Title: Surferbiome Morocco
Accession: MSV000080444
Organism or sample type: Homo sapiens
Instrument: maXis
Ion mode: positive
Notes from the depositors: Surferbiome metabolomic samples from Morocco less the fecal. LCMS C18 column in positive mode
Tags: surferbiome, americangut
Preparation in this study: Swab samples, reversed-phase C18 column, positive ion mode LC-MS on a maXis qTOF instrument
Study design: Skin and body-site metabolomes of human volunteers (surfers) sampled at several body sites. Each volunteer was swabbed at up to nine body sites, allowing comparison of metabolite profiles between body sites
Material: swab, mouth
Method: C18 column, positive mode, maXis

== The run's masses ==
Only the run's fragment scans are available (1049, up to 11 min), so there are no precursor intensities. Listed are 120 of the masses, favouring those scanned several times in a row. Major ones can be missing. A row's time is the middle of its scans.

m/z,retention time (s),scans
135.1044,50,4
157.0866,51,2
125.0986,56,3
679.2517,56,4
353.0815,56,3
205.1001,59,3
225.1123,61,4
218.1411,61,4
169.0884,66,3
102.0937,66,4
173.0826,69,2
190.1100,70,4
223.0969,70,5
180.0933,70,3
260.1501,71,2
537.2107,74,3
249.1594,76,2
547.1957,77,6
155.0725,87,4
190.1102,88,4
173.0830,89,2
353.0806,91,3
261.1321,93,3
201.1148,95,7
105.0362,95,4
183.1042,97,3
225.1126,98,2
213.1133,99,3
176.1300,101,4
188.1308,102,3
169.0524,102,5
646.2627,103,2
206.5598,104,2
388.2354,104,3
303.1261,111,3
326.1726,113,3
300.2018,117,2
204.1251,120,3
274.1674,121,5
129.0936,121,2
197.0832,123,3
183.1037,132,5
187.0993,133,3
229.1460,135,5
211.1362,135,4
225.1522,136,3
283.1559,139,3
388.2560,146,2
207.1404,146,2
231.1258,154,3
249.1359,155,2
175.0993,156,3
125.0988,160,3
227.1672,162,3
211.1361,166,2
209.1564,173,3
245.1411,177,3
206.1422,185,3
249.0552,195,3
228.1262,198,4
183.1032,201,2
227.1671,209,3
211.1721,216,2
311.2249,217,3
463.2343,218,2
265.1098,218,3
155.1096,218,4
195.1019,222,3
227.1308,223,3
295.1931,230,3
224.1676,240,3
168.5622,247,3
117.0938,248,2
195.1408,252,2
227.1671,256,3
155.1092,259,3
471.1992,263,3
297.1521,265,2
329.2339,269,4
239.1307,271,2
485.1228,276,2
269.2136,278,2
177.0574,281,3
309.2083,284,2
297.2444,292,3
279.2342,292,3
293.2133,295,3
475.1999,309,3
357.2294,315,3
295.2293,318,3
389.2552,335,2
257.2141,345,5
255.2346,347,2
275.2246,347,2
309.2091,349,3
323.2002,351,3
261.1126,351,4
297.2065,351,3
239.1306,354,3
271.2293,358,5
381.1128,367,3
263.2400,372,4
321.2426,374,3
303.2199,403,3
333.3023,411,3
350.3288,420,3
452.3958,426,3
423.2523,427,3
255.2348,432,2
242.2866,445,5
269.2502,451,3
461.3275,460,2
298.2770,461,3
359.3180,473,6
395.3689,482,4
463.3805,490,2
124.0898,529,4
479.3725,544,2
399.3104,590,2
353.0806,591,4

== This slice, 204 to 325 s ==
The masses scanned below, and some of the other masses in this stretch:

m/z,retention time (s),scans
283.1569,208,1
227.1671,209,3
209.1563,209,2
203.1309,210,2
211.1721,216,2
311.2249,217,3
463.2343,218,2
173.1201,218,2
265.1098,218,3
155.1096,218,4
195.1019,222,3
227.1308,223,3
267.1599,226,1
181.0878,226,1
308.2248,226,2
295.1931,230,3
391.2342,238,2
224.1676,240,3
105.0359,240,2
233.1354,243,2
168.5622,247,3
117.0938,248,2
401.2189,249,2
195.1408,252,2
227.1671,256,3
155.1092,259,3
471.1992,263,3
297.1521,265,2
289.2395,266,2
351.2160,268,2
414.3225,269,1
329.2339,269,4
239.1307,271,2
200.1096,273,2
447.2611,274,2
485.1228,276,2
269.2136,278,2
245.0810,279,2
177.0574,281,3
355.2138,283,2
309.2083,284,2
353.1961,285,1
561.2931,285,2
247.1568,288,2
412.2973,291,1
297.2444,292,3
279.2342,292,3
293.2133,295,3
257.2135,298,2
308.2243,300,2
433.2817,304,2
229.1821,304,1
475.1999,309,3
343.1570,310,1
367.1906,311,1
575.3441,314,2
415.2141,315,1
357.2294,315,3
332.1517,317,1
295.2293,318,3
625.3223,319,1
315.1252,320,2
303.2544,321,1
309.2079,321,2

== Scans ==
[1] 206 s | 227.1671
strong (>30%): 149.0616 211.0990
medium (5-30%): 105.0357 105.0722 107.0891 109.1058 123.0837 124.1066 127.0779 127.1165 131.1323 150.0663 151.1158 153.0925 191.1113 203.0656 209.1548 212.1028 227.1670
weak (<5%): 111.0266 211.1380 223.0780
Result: Best ion formula, uncertain: C13H23O3+. This scan alone may not settle the call. Much of the strong signal is not assigned to this ion.

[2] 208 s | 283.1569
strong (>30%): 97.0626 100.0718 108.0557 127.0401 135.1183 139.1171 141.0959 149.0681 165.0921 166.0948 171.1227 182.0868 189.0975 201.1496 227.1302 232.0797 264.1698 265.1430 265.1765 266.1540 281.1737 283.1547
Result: Best ion formula, uncertain: C15H23O5+. This scan alone may not settle the call. Much of the strong signal is not assigned to this ion.

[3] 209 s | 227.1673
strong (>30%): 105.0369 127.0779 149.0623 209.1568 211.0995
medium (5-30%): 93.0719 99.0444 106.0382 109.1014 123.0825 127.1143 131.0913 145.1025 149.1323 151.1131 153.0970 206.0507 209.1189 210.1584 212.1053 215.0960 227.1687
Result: C13H23O3+; most likely C13H22O3 as [M+H]+. No structure assigned. Much of the strong signal is not assigned to this ion.

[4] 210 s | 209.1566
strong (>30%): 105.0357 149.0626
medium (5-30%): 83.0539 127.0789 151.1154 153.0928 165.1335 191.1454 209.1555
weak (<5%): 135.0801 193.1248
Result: Comes out with scan 3, and the two masses fit one molecule, C13H22O3, as [M+H]+ there and [M+H-H2O]+ here. The ion is then C13H21O2+.

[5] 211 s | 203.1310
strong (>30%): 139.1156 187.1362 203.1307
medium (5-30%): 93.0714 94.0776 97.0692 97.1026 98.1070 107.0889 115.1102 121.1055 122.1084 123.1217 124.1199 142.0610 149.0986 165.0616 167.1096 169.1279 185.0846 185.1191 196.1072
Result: The ion is C10H19O4+. This scan alone may not settle the call. Much of the strong signal is not assigned to this ion.

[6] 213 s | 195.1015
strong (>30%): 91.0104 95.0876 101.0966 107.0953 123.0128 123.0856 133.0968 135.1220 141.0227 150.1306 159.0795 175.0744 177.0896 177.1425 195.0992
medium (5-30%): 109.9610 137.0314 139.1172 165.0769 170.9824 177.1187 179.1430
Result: The ion is C9H16NaO3+. This ion alone may not settle the call. Much of the strong signal is not assigned to this ion.

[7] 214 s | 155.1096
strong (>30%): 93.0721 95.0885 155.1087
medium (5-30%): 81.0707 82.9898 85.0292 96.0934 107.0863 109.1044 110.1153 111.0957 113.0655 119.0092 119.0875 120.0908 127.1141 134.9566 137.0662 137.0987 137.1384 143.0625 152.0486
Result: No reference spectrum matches. Formula: undetermined. Losses from the precursor: H2O to 137.0987, 2 H2O to 119.0875, CH2O2 to 109.1044, C2H4O2 to 95.0885. Fragments with one fitting formula: 137.0987 C9H13O+, 93.0721 C7H9+.

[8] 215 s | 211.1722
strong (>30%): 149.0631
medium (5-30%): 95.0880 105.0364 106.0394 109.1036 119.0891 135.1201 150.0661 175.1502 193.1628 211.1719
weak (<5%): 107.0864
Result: The ion is C13H23O2+. This scan alone may not settle the call. Much of the strong signal is not assigned to this ion.

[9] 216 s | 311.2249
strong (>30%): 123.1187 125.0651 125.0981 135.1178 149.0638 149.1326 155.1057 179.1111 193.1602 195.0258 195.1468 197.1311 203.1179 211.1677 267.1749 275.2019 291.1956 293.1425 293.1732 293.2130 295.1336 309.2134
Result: Best ion formula, uncertain: C18H31O4+. This scan alone may not settle the call.

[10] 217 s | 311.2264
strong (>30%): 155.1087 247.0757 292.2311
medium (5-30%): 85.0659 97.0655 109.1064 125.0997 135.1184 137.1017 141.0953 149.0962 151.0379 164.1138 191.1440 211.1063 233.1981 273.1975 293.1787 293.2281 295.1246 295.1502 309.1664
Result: Best ion formula, uncertain: C18H31O4+. This scan alone may not settle the call.

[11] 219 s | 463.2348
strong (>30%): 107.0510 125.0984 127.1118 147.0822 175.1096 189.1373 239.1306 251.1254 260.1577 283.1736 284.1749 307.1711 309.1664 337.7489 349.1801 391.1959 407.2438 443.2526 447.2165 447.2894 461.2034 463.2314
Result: The ion is C25H35O8+. This scan alone may not settle the call.

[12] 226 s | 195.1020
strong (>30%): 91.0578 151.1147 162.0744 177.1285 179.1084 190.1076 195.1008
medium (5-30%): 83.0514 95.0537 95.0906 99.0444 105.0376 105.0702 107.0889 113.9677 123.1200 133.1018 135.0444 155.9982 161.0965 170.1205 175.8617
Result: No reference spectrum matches. Formula: undetermined. Fragments with one fitting formula: 83.0514 C5H7O+.

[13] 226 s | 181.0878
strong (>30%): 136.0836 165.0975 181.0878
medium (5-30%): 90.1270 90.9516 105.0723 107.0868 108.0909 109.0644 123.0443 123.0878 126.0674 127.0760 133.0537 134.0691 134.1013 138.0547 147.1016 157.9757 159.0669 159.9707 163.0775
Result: Best ion formula, uncertain: C10H13O3+.

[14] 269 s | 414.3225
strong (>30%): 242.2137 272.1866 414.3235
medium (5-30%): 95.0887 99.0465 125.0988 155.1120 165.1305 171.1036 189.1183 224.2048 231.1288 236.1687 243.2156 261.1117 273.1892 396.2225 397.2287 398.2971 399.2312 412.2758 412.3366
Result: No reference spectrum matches. Formula: undetermined. Fragments with one fitting formula: 165.1305 C11H17O+, 125.0988 C8H13O+, 99.0465 C5H7O2+.

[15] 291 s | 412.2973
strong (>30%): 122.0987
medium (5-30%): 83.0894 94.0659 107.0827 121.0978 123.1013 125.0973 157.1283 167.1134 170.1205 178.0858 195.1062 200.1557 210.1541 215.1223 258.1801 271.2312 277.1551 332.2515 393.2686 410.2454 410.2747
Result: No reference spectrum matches. Formula: undetermined. Fragments with one fitting formula: 170.1205 C9H16NO2+, 122.0987 C8H12N+.

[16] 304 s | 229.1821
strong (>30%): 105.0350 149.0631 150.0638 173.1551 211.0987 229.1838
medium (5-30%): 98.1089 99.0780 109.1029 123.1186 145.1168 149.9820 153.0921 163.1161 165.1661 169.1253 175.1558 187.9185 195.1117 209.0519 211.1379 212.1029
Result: Best ion formula, uncertain: C13H25O3+. This ion alone may not settle the call. Much of the strong signal is not assigned to this ion.

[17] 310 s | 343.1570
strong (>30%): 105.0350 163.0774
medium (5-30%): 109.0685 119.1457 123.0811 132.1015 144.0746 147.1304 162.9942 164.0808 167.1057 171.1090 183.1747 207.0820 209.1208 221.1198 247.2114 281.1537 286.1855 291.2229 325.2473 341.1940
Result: [M+H]+ of C20H22O5; probably Di(propylene glycol) dibenzoate, CC(COCC(C)OC(=O)c1ccccc1)OC(=O)c1ccccc1 or a near isomer. Class: Benzene and substituted derivatives.
Peak assignments:
m/z 105.0350 C7H5O+
m/z 123.0811 C8H11O+
m/z 163.0774 C10H11O2+
m/z 207.0820 C15H11O+
m/z 209.1208 C12H17O3+
m/z 221.1198 C13H17O3+
m/z 281.1537 C19H21O2+
Possible structures for C20H22O5 [M+H]+ (probability):
Di(propylene glycol) dibenzoate, CC(COCC(C)OC(=O)c1ccccc1)OC(=O)c1ccccc1: 43%
2-(2-benzoyloxypropoxy)propyl benzoate, CC(COC(=O)c1ccccc1)OCC(C)OC(=O)c1ccccc1: 13%
3-(3-benzoyloxypropoxy)propyl benzoate, O=C(OCCCOCCCOC(=O)c1ccccc1)c1ccccc1: 10%
other: 34%

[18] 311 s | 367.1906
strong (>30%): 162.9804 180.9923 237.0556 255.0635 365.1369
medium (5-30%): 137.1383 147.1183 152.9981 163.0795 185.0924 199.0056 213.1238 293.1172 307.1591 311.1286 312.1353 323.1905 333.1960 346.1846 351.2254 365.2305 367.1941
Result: Best ion formula, uncertain: C16H32O7P+.
Peak assignments:
m/z 147.1183 C11H15+
m/z 162.9804 C4H4O5P+
m/z 180.9923 C4H6O6P+
m/z 237.0556 C8H14O6P+
m/z 255.0635 C8H16O7P+
m/z 293.1172 C12H22O6P+
m/z 311.1286 C12H24O7P+
Possible structures for C16H31O7P [M+H]+ (probability):
diethyl 2-dibutoxyphosphorylbutanedioate, CCCCOP(=O)(OCCCC)C(CC(=O)OCC)C(=O)OCC: 14%
CCCCOC(=O)CC(C(=O)O)P(=O)(OCCCC)OCCCC (in silico): 8%
CCCCOC(=O)C(CC(=O)OCC)P(=O)(OCC)OCCCC (in silico): 3%
other: 75%

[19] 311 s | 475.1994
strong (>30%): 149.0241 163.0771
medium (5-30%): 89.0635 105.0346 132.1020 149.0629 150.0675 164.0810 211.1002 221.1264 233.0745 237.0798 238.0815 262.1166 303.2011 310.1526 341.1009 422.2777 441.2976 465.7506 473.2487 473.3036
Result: C25H31O9+; most likely C25H30O9 as [M+H]+. No structure assigned. Class: Benzene and substituted derivatives. This scan alone may not settle the call.
Peak assignments:
m/z 105.0346 C7H5O+
m/z 149.0241 C8H5O3+
m/z 163.0771 C10H11O2+
m/z 211.1002 C11H15O4+
m/z 237.0798 C12H13O5+
m/z 303.2011 C19H27O3+

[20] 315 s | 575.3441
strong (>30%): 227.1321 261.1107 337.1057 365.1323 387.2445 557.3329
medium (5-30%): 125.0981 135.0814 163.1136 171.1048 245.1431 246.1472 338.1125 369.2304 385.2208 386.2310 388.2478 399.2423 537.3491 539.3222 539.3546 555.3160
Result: Best ion formula, uncertain: C29H51O11+.
Peak assignments:
m/z 125.0981 C8H13O+
m/z 135.0814 C9H11O+
m/z 163.1136 C11H15O+
m/z 171.1048 C9H15O3+
m/z 227.1321 C12H19O4+
m/z 245.1431 C12H21O5+
m/z 369.2304 C20H33O6+
m/z 387.2445 C20H35O7+
m/z 399.2423 C21H35O7+
m/z 539.3222 C29H47O9+
m/z 557.3329 C29H49O10+

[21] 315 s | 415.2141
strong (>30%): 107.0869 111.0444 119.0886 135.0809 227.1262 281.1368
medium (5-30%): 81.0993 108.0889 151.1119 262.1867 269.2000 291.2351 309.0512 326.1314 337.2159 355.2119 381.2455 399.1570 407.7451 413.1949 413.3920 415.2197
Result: Best ion formula, uncertain: C24H31O6+.

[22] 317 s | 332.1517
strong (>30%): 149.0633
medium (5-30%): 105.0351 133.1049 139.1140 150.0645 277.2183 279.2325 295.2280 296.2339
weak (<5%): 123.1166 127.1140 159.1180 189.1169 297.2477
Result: Best ion formula, uncertain: C18H22NO5+. This scan alone may not settle the call. Much of the strong signal is not assigned to this ion.

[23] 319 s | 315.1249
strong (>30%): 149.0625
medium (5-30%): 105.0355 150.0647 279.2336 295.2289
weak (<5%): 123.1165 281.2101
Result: [M+H]+ of C18H18O5, probably Diethylene glycol dibenzoate, O=C(OCCOCCOC(=O)c1ccccc1)c1ccccc1. This scan alone may not settle the call.
Peak assignments:
m/z 105.0355 C7H5O+ benzoyl
m/z 149.0625 C9H9O2+
Possible structures for C18H18O5 [M+H]+ (probability):
Diethylene glycol dibenzoate, O=C(OCCOCCOC(=O)c1ccccc1)c1ccccc1: 83%
other: 17%

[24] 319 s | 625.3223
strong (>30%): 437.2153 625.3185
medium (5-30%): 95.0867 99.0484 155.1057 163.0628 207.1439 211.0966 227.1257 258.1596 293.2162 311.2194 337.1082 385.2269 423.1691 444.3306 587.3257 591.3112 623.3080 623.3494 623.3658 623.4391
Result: Best ion formula, uncertain: C30H50NaO12+.
Peak assignments:
m/z 95.0867 C7H11+
m/z 155.1057 C7H16NaO2+
m/z 163.0628 C6H11O5+
m/z 227.1257 C10H20NaO4+
m/z 293.2162 C18H29O3+
m/z 311.2194 C16H32NaO4+
m/z 423.1691 C19H28NaO9+
m/z 437.2153 C21H34NaO8+
m/z 625.3185 C30H50NaO12+ precursor

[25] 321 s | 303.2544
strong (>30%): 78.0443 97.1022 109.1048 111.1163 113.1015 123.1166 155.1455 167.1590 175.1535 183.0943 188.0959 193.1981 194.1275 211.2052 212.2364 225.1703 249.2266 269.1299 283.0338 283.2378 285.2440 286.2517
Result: A weak lead: MG 14:0, C17H34O4, [M+H]+. Much of the strong signal is not assigned to this ion.

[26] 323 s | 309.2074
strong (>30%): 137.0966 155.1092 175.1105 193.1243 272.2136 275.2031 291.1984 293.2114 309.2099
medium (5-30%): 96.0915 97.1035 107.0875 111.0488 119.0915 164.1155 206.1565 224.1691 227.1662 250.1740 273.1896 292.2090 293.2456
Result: Best ion formula, uncertain: C18H29O4+.

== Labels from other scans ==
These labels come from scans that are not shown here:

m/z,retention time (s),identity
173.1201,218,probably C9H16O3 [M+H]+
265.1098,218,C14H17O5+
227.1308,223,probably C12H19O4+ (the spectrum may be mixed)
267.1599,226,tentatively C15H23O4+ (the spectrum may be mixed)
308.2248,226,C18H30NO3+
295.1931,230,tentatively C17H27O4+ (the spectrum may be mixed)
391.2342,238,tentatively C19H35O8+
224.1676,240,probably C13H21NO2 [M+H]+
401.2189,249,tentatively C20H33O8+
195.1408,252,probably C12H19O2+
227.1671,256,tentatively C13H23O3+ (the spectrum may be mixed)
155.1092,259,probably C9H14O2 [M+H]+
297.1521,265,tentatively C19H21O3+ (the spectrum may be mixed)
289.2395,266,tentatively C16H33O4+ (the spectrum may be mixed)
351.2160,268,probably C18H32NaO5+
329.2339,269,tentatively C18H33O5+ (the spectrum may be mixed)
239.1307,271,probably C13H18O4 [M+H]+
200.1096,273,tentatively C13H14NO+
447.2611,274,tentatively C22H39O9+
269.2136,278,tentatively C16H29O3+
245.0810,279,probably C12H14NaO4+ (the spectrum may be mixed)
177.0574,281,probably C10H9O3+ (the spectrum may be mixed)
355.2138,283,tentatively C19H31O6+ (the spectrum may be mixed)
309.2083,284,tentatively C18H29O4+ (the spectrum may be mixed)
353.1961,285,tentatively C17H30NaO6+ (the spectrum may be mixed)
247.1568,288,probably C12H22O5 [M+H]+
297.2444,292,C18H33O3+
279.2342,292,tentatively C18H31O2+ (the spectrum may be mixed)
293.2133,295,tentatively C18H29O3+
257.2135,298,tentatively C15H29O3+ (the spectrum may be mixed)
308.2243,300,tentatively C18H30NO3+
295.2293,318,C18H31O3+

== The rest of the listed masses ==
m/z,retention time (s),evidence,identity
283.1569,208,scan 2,tentatively C15H23O5+ (the spectrum may be mixed)
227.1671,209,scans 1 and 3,probably C13H22O3 [M+H]+ (the spectrum may be mixed)
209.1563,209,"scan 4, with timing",probably [M+H-H2O]+ of the molecule that gives 227.1671 (C13H22O3)
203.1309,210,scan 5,probably C10H19O4+ (the spectrum may be mixed)
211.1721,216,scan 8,probably C13H23O2+ (the spectrum may be mixed)
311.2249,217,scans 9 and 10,tentatively C18H31O4+
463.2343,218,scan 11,probably C25H35O8+
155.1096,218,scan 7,unknown
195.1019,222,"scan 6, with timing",probably [M+Na]+ of the molecule that gives 173.1201 (C9H16O3)
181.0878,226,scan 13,tentatively C10H13O3+
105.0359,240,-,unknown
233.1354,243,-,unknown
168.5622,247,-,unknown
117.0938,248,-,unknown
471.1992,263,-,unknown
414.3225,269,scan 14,unknown
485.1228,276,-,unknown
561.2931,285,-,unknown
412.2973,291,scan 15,unknown
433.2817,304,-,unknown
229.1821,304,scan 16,tentatively C13H25O3+ (the spectrum may be mixed)
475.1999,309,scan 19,probably C25H30O9 [M+H]+
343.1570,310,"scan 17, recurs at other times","likely Di(propylene glycol) dibenzoate or an isomer, C20H22O5 [M+H]+, usually a lab contaminant (perhaps background, or a peak's tail)"
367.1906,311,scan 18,tentatively C16H32O7P+
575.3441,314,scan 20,tentatively C29H51O11+
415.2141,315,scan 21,tentatively C24H31O6+
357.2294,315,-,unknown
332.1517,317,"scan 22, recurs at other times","tentatively C18H22NO5+ (the spectrum may be mixed) (perhaps background, or a peak's tail)"
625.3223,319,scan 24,tentatively C30H50NaO12+
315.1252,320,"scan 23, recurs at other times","likely Diethylene glycol dibenzoate, C18H18O5 [M+H]+, usually a lab contaminant (perhaps background, or a peak's tail)"
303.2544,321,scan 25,"tentatively MG 14:0, C17H34O4 [M+H]+ (the spectrum may be mixed)"
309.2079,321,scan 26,tentatively C18H29O4+

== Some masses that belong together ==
- At 209 s, 2 masses probably come from one molecule, C13H22O3: 227.1671 [M+H]+ and 209.1563 [M+H-H2O]+.
- At 218 s, 2 masses probably come from one molecule, C9H16O3: 173.1201 [M+H]+ and 195.1019 [M+Na]+.